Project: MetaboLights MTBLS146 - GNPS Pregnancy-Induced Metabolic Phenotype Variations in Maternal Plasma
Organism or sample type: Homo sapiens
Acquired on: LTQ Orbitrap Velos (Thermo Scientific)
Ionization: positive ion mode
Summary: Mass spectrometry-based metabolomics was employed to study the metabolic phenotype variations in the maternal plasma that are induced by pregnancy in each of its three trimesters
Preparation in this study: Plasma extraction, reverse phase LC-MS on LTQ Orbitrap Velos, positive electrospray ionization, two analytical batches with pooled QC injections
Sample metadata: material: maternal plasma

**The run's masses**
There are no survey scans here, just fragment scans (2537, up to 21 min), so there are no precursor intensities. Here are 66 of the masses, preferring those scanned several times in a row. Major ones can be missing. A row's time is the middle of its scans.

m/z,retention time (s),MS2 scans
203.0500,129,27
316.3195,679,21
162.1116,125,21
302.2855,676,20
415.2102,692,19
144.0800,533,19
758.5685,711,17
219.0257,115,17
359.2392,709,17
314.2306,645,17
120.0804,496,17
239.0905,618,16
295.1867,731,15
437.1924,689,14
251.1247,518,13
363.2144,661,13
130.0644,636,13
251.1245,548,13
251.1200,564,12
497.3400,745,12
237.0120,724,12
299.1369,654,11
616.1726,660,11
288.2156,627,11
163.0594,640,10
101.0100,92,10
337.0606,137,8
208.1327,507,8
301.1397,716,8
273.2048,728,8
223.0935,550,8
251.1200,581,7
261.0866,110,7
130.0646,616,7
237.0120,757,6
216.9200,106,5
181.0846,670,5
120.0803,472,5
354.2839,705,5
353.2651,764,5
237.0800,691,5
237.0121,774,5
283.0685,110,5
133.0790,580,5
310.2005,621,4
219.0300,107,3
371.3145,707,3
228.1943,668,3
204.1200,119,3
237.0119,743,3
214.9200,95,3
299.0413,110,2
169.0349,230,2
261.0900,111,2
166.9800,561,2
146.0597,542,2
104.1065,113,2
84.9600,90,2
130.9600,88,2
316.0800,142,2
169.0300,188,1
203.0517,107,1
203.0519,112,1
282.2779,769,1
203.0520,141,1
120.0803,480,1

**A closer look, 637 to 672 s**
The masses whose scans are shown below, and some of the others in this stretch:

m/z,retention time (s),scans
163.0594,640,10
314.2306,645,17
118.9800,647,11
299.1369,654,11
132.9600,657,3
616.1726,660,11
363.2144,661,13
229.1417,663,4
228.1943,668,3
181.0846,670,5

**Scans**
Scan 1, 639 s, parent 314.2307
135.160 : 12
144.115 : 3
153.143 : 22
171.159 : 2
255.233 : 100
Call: Best ion formula, uncertain: C17H32NO4+. A better scan would help confirm this.
Fragment ions: 255.233 = C16H31O2+ loss of CHNO2

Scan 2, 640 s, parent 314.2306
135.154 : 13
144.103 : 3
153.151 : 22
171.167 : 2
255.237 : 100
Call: Best ion formula, uncertain: C17H32NO4+. A better scan would help confirm this. Much of the strong signal is not assigned to this ion.

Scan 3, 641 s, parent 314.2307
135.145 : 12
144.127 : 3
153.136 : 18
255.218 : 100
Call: Best ion formula, uncertain: C17H32NO4+. A better scan would help confirm this.

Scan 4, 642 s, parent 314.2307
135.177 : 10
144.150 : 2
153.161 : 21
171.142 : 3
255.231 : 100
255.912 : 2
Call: Best ion formula, uncertain: C17H32NO4+. A better scan would help confirm this.
Fragment ions: 255.231 = C16H31O2+ loss of CHNO2

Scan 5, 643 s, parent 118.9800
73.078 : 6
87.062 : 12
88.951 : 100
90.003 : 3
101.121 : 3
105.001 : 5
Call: Likely inorganic or metal-containing ion. A better scan would help confirm this.

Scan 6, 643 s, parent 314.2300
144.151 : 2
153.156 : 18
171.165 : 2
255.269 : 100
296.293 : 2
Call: Best ion formula, uncertain: C17H32NO4+. A better scan would help confirm this. Much of the strong signal is not assigned to this ion.

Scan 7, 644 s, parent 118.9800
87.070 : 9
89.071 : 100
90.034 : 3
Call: Likely inorganic or metal-containing ion. A better scan would help confirm this.

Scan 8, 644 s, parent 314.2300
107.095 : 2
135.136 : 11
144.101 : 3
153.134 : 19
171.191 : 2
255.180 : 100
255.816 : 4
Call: Best ion formula, uncertain: C17H32NO4+. A better scan would help confirm this. Much of the strong signal is not assigned to this ion.

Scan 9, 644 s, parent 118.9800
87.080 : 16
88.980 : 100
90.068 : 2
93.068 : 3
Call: Likely inorganic or metal-containing ion. A better scan would help confirm this.

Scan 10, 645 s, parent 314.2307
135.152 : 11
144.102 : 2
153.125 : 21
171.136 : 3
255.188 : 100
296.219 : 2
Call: Best ion formula, uncertain: C17H32NO4+. A better scan would help confirm this. Much of the strong signal is not assigned to this ion.

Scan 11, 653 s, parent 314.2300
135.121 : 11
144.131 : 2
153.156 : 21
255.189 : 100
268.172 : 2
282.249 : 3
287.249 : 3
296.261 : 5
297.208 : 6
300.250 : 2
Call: Best ion formula, uncertain: C17H32NO4+. A better scan would help confirm this. Much of the strong signal is not assigned to this ion.

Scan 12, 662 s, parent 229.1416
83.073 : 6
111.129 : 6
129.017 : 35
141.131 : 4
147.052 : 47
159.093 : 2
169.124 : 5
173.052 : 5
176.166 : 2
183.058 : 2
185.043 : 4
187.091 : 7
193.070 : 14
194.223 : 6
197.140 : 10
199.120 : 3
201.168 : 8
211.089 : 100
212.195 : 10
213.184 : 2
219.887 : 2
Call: Best ion formula, uncertain: C12H21O4+. A better scan would help confirm this. Much of the strong signal is not assigned to this ion.

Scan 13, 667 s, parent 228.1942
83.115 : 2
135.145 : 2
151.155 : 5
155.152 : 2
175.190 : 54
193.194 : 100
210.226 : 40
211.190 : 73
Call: Best ion formula, uncertain: C13H26NO2+. A better scan would help confirm this. Much of the strong signal is not assigned to this ion.

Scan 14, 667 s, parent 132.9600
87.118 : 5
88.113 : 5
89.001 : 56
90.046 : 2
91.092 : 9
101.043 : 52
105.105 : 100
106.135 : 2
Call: Likely inorganic or metal-containing ion. A better scan would help confirm this.

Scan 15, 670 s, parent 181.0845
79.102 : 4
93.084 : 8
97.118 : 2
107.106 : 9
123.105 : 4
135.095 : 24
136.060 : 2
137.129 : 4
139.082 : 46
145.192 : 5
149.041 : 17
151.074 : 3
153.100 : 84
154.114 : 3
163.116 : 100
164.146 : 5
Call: Best ion formula, uncertain: C10H13O3+. A better scan would help confirm this. Much of the strong signal is not assigned to this ion.

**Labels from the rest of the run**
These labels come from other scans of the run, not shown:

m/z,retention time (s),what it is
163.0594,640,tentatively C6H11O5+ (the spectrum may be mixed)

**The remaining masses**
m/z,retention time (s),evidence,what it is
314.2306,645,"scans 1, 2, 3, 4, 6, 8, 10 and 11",tentatively C17H32NO4+
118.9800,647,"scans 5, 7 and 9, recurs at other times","probably an inorganic or metal-containing ion (perhaps background, or a peak's tail)"
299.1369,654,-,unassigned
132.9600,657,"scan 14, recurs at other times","probably an inorganic or metal-containing ion (perhaps background, or a peak's tail)"
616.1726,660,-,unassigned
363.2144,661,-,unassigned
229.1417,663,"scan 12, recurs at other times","tentatively C12H21O4+ (the spectrum may be mixed) (perhaps background, or a peak's tail)"
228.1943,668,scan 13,tentatively C13H26NO2+ (the spectrum may be mixed)
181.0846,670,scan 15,tentatively C10H13O3+ (the spectrum may be mixed)